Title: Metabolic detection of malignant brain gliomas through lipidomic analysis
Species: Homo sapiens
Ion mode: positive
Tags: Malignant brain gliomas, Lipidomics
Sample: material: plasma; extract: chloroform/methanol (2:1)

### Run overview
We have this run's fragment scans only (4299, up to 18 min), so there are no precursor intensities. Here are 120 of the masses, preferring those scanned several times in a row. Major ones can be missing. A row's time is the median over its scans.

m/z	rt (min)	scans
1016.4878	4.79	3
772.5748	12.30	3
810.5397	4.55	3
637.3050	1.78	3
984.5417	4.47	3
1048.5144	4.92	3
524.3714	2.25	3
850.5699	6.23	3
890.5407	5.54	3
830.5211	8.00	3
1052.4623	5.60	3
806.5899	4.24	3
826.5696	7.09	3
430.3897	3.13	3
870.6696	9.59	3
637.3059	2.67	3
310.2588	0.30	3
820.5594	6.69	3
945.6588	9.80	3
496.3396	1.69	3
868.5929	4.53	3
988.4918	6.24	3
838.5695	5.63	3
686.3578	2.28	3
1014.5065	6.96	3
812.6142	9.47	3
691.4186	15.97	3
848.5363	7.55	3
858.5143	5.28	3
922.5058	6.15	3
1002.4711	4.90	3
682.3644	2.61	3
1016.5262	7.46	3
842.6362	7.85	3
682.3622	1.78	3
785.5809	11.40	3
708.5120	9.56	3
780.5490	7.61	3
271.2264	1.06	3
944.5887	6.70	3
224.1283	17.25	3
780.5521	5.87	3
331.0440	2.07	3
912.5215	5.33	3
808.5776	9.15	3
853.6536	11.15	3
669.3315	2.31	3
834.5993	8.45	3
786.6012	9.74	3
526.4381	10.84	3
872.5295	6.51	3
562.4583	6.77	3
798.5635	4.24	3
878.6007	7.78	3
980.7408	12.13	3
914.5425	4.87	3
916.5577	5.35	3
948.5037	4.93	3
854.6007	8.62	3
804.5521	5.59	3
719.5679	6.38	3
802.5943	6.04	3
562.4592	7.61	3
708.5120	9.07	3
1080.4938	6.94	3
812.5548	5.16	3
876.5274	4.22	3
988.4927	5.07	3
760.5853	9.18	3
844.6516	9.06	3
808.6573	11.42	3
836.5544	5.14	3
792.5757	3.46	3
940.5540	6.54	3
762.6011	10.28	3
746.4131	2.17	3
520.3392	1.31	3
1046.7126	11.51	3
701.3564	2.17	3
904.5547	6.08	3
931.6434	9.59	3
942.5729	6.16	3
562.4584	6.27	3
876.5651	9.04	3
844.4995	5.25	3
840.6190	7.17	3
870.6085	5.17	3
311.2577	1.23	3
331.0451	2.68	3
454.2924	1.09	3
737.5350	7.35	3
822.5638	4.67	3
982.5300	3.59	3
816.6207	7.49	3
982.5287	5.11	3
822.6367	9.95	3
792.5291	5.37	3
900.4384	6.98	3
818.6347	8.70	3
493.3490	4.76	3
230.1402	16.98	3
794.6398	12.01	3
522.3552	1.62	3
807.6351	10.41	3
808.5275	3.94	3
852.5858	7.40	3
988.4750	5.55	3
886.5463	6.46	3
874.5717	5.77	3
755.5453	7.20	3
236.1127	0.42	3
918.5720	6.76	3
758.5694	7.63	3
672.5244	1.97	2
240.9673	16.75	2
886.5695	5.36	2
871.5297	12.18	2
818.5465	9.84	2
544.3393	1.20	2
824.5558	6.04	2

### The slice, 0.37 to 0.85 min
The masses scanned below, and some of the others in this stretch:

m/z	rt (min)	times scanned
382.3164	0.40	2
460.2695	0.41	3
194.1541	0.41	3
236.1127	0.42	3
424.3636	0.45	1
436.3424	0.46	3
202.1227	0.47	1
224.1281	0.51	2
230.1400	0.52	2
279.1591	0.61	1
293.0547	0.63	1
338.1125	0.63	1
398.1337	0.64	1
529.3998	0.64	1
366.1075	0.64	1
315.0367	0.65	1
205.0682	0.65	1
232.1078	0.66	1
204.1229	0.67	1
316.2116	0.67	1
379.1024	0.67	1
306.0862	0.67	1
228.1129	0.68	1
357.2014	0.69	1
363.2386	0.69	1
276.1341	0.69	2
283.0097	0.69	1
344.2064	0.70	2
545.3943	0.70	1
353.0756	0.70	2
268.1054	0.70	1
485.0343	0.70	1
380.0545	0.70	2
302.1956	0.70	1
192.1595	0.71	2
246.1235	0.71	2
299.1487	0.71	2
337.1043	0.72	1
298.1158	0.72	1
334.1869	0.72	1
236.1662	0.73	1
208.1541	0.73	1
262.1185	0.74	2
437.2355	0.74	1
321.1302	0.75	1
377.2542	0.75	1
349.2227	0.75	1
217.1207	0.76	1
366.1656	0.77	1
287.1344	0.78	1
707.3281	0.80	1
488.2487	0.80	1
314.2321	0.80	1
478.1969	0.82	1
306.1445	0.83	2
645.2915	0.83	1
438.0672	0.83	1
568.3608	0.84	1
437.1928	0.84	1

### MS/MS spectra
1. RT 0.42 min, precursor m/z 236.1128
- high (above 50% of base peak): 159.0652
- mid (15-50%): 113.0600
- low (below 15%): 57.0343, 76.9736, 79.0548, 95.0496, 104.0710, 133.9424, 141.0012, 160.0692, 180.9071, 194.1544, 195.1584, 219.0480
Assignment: [M+NH4]+ of C9H14O6; probably triacetin, CC(=O)OCC(COC(C)=O)OC(C)=O or a near isomer. Confidence 0.84.
Candidates for C9H14O6 [M+NH4]+, with the chance of each:
triacetin, CC(=O)OCC(COC(C)=O)OC(C)=O, p=0.42
1,1-diacetyloxypropan-2-yl acetate, CC(=O)OC(C)C(OC(C)=O)OC(C)=O, p=0.04
none of these, p=0.54

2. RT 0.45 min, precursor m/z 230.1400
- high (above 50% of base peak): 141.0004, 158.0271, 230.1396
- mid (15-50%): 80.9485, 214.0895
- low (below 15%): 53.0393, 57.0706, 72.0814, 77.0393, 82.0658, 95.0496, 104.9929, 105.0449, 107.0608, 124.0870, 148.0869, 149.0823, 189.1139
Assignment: Best ion formula, uncertain: C11H20NO4+. A better scan would help confirm this. Much of the strong signal is not assigned to this ion.

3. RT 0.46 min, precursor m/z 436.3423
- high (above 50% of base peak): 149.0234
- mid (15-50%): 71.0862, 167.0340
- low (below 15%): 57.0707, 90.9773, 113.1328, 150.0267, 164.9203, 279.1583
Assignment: Ion C26H46NO4+, likely [M+NH4]+ of C26H42O4; structure open. Confidence 0.93. Likely class: Benzene and substituted derivatives.
Candidates for C26H42O4 [M+NH4]+, with the chance of each:
Dinonyl phthalate, CCCCCCCCCOC(=O)c1ccccc1C(=O)OCCCCCCCCC, p=0.11
Octyl decyl phthalate, CCCCCCCCCCOC(=O)c1ccccc1C(=O)OCCCCCCCC, p=0.05
1-O-heptyl 2-O-undecyl benzene-1,2-dicarboxylate, CCCCCCCCCCCOC(=O)c1ccccc1C(=O)OCCCCCCC, p=0.04
bis(2-ethylheptyl) benzene-1,2-dicarboxylate, CCCCCC(CC)COC(=O)c1ccccc1C(=O)OCC(CC)CCCCC, p=0.03
none of these, p=0.77

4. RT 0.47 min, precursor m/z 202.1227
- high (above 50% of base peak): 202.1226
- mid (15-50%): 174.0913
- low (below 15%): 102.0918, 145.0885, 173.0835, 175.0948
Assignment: [M+H]+ of C13H15NO; best candidate, uncertain: 6-ethoxy-2,4-dimethylquinoline, CCOc1ccc2nc(C)cc(C)c2c1. Confidence 0.66.
Candidates for C13H15NO [M+H]+, with the chance of each:
6-ethoxy-2,4-dimethylquinoline, CCOc1ccc2nc(C)cc(C)c2c1, p=0.66
none of these, p=0.34

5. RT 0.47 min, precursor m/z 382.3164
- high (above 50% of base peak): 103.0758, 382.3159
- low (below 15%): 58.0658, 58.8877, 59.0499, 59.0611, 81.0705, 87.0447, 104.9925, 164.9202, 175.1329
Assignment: Candidate ion formulas, none certain: C20H40N5O2+, score 0.26. Fragments with one fitting formula: 87.0447 C4H7O2+, 81.0705 C6H9+, 59.0611 C2H7N2+, 59.0499 C3H7O+, 58.0658 C3H8N+.

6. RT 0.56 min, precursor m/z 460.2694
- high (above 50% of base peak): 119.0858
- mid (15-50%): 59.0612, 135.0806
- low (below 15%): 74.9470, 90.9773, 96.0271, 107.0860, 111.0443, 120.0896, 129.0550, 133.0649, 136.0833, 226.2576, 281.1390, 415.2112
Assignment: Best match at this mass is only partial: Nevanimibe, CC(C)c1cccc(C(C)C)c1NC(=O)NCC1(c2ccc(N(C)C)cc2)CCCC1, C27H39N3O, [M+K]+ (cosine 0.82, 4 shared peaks). Fragments with one fitting formula: 119.0858 C9H11+, 107.0860 C8H11+, 59.0612 C2H7N2+.

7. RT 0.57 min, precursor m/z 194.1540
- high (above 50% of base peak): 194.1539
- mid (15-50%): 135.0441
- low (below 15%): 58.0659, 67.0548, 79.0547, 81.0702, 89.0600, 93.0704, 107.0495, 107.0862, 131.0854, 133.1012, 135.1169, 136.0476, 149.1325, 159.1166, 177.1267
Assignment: Ion C12H20NO+, likely [M+H]+ of C12H19NO; structure open.

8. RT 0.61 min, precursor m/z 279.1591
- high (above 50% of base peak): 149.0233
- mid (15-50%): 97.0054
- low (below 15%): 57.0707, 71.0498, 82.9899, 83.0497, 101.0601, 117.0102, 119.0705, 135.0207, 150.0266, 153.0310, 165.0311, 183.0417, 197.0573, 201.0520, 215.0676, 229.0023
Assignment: Ion C16H23O4+, likely [M+H]+ of C16H22O4; structure open. Confidence 0.91.
Candidates for C16H22O4 [M+H]+, with the chance of each:
Dibutyl phthalate, CCCCOC(=O)c1ccccc1C(=O)OCCCC, p=0.26
Octyl hydrogen phthalate, CCCCCCCCOC(=O)c1ccccc1C(=O)O, p=0.09
Diisobutyl phthalate, CC(C)COC(=O)c1ccccc1C(=O)OCC(C)C, p=0.07
Butyl isobutyl phthalate, CCCCOC(=O)c1ccccc1C(=O)OCC(C)C, p=0.04
none of these, p=0.54

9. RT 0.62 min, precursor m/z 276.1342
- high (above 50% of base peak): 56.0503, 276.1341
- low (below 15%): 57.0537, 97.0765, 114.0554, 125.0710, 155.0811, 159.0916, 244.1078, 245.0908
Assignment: Best ion formula, uncertain: C14H18N3O3+. Confidence 0.67. Likely class: Azoles.

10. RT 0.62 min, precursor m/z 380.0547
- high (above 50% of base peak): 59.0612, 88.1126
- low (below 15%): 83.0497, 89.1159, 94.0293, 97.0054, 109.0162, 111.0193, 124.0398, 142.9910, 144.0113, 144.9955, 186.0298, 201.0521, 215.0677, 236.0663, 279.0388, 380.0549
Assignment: Candidate ion formulas, none certain: C15H14N3O7S+, score 0.59. If right, neutral C15H13N3O7S, [M+H]+. Fragments with one fitting formula: 88.1126 C5H14N+, 59.0612 C2H7N2+.

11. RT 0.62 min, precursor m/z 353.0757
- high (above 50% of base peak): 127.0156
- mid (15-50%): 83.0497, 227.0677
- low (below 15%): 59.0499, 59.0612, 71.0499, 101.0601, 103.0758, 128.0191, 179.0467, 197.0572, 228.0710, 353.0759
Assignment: Ion C9H23O10P2+, likely [M+H]+ of C9H22O10P2; structure open. Confidence 0.92.
Candidates for C9H22O10P2 [M+H]+, with the chance of each:
COP(=O)(OC)OCC(CO)(CO)COP(=O)(OC)OC (in silico), p=0.21
none of these, p=0.79

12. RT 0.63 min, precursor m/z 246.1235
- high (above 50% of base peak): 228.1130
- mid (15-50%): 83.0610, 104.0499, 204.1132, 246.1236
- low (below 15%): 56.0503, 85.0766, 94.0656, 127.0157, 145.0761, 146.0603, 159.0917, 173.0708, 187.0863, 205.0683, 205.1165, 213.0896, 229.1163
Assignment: Neutral formula C13H15N3O2 ([M+H]+); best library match 4-Acetamidoantipyrine, SMILES CC(=O)Nc1c(C)n(C)n(-c2ccccc2)c1=O.

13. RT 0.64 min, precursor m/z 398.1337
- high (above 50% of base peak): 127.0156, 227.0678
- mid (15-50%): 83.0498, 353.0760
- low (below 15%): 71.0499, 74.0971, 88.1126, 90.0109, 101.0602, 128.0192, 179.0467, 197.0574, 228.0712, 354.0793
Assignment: Ion C11H30NO10P2+, likely [M+NH4]+ of C11H26O10P2; structure open. Confidence 0.92.
Candidates for C11H26O10P2 [M+NH4]+, with the chance of each:
CCOP(=O)(OCC)OCC(CO)(CO)COP(=O)(OC)OC (in silico), p=0.22
none of these, p=0.78

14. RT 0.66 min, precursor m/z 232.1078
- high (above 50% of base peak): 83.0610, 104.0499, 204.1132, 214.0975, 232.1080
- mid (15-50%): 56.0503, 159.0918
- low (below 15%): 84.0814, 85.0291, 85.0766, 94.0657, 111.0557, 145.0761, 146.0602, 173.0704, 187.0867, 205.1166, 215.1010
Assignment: 4-Formylaminoantipyrine, C12H13N3O2, [M+H]+, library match (level 2). SMILES Cc1c(NC=O)c(=O)n(-c2ccccc2)n1C

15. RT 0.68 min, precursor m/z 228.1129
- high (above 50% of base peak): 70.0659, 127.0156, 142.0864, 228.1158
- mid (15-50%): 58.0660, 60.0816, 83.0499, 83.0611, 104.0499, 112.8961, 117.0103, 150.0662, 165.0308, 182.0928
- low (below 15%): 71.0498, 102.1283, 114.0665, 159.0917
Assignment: The ion is C13H14N3O+. Another ion of the same compound would help confirm this.

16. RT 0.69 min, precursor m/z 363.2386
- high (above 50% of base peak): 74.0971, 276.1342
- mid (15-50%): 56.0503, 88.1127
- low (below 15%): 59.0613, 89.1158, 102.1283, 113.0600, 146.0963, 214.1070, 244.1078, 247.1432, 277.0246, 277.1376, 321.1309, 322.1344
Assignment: Candidate ion formulas, none certain: C19H31N4O3+, score 0.42. Fragments with one fitting formula: 88.1127 C5H14N+, 74.0971 C4H12N+, 56.0503 C3H6N+.

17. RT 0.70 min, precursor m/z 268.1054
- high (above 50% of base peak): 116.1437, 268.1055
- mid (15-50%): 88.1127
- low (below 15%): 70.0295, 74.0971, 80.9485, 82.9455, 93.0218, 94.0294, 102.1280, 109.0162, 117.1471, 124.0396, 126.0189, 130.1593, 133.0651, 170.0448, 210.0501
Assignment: Elutes with scan 12, and together they fit one molecule, C13H15N3O2, as [M+H]+ there and [M+Na]+ here. The ion is then C13H15N3NaO2+.

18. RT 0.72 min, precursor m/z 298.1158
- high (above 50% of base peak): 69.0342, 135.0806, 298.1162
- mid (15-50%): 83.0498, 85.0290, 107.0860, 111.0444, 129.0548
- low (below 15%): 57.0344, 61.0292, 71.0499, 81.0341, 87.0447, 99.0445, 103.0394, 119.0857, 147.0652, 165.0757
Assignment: Candidate ion formulas, none certain: C9H21N3O6P+, score 0.16. Fragments with one fitting formula: 107.0860 C8H11+, 103.0394 C4H7O3+, 87.0447 C4H7O2+, 85.0290 C4H5O2+, 69.0342 C4H5O+.

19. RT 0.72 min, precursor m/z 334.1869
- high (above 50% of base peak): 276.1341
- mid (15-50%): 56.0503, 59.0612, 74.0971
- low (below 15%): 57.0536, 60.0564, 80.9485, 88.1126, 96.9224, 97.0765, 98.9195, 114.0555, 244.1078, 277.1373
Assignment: Candidate ion formulas, none certain: C16H24N5O3+, score 0.46. Fragments with one fitting formula: 74.0971 C4H12N+, 59.0612 C2H7N2+, 56.0503 C3H6N+.

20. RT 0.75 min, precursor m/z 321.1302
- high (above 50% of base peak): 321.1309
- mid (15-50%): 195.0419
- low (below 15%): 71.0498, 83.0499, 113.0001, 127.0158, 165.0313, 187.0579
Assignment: Ion C15H22NaO6+, likely [M+Na]+ of C15H22O6; structure open. Another ion of the same compound would help confirm this. Confidence 0.91.

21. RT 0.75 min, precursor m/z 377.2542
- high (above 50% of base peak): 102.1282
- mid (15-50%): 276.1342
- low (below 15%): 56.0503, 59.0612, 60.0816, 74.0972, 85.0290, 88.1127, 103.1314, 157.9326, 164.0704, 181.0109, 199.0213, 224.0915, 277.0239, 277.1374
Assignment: Candidate ion formulas, none certain: C20H33N4O3+, score 0.42. Fragments with one fitting formula: 102.1282 C6H16N+, 88.1127 C5H14N+, 56.0503 C3H6N+.

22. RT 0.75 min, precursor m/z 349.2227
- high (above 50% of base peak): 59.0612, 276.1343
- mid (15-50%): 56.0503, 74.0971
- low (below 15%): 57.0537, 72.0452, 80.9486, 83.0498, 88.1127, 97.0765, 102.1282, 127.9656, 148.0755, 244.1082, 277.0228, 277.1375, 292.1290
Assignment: Candidate ion formulas, none certain: C18H29N4O3+, score 0.51. If right, neutral C18H28N4O3, [M+H]+. Fragments with one fitting formula: 88.1127 C5H14N+, 74.0971 C4H12N+, 59.0612 C2H7N2+, 56.0503 C3H6N+.

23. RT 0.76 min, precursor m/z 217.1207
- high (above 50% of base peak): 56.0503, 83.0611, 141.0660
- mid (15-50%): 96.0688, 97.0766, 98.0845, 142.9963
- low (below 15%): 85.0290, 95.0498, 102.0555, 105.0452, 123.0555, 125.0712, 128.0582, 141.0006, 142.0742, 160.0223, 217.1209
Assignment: Fragments with one fitting formula: 102.0555 C4H8NO2+, 97.0766 C5H9N2+, 85.0290 C4H5O2+, 83.0611 C4H7N2+, 56.0503 C3H6N+.

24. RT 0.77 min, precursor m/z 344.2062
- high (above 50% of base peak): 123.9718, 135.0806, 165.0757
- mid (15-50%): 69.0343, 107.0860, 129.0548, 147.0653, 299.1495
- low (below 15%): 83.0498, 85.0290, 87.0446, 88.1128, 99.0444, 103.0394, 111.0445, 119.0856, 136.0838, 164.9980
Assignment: Best ion formula, uncertain: C17H30NO6+. Confidence 0.64.

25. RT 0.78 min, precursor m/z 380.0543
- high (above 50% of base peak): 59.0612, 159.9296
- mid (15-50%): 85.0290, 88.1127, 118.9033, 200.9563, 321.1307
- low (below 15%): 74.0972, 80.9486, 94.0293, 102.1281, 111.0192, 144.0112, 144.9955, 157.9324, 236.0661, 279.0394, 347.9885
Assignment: Fragments with one fitting formula: 102.1281 C6H16N+, 88.1127 C5H14N+, 85.0290 C4H5O2+, 74.0972 C4H12N+, 59.0612 C2H7N2+.

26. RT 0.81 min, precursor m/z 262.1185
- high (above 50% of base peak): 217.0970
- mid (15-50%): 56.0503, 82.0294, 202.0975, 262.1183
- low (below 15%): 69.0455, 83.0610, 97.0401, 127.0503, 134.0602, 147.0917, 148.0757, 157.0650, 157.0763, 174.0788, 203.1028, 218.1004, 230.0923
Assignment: [M+H]+ of C13H15N3O3; best candidate, uncertain: methyl N-(1,5-dimethyl-3-oxo-2-phenylpyrazol-4-yl)carbamate, COC(=O)Nc1c(C)n(C)n(-c2ccccc2)c1=O. Confidence 0.64.
Candidates for C13H15N3O3 [M+H]+, with the chance of each:
methyl N-(1,5-dimethyl-3-oxo-2-phenylpyrazol-4-yl)carbamate, COC(=O)Nc1c(C)n(C)n(-c2ccccc2)c1=O, p=0.64
COC(=O)Cc1c(N)c(=O)n(-c2ccccc2)n1C, p=0.04
none of these, p=0.32

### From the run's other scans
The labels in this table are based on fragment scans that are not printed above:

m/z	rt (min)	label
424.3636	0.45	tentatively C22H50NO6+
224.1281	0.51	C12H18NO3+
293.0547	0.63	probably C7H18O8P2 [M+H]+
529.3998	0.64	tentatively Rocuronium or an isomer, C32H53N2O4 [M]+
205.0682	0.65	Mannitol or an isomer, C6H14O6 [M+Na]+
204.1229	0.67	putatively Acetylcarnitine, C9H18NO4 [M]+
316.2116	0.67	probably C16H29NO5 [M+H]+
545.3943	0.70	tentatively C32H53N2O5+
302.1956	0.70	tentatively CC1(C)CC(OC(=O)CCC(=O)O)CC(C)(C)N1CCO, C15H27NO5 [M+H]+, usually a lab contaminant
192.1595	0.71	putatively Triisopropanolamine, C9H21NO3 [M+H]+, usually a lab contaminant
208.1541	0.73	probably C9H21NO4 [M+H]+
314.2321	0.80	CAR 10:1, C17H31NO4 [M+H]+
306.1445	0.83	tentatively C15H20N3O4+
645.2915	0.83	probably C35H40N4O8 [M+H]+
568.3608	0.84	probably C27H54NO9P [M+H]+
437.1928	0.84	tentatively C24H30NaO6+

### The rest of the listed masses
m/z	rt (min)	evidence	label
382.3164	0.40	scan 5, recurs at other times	unassigned (perhaps background, or a peak's tail)
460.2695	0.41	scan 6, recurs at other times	unassigned (perhaps background, or a peak's tail)
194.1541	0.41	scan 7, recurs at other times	probably C12H19NO [M+H]+ (perhaps background, or a peak's tail)
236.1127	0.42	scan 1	likely triacetin or an isomer, C9H14O6 [M+NH4]+
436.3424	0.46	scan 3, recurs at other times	probably C26H42O4 [M+NH4]+ (perhaps background, or a peak's tail)
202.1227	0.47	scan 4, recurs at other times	tentatively 6-ethoxy-2,4-dimethylquinoline, C13H15NO [M+H]+ (perhaps background, or a peak's tail)
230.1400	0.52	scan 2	tentatively C11H20NO4+ (the spectrum may be mixed)
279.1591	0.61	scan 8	probably C16H22O4 [M+H]+
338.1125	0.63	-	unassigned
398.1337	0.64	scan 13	probably C11H26O10P2 [M+NH4]+
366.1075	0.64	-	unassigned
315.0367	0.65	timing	probably [M+Na]+ of the molecule that gives 293.0547 (C7H18O8P2)
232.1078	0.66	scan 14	putatively 4-Formylaminoantipyrine, C12H13N3O2 [M+H]+
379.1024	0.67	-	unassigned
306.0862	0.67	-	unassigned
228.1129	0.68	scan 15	probably C13H14N3O+
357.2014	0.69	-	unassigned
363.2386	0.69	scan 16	unassigned
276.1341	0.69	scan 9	tentatively C14H18N3O3+
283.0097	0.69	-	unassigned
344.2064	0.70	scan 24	tentatively C17H30NO6+
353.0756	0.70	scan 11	probably C9H22O10P2 [M+H]+
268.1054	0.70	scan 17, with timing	probably [M+Na]+ of the molecule that gives 246.1235 (putatively 4-Acetamidoantipyrine)
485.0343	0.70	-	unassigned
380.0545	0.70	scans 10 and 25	unassigned
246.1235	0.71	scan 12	putatively 4-Acetamidoantipyrine, C13H15N3O2 [M+H]+
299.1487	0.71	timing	probably [M+H]+ of the molecule that gives 321.1302 (C15H22O6)
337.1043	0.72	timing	probably [M+K]+ of the molecule that gives 321.1302 (C15H22O6)
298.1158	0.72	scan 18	unassigned
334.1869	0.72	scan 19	unassigned
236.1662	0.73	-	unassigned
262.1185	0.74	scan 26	tentatively methyl N-(1,5-dimethyl-3-oxo-2-phenylpyrazol-4-yl)carbamate, C13H15N3O3 [M+H]+
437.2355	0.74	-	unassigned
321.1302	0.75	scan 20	probably C15H22O6 [M+Na]+
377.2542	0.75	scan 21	unassigned
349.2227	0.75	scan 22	unassigned
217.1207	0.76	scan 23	unassigned
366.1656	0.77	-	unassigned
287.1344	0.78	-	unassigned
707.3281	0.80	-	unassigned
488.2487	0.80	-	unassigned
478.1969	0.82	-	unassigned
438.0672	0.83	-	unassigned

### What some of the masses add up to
- At 0.63 min, 2 masses probably come from one molecule, C7H18O8P2: 293.0547 [M+H]+ and 315.0367 [M+Na]+.
- At 0.71 min, 2 masses probably come from one molecule, putatively 4-Acetamidoantipyrine (C13H15N3O2): 246.1235 [M+H]+ and 268.1054 [M+Na]+.
- At 0.75 min, 3 masses probably come from one molecule, C15H22O6: 321.1302 [M+Na]+, 299.1487 [M+H]+ and 337.1043 [M+K]+.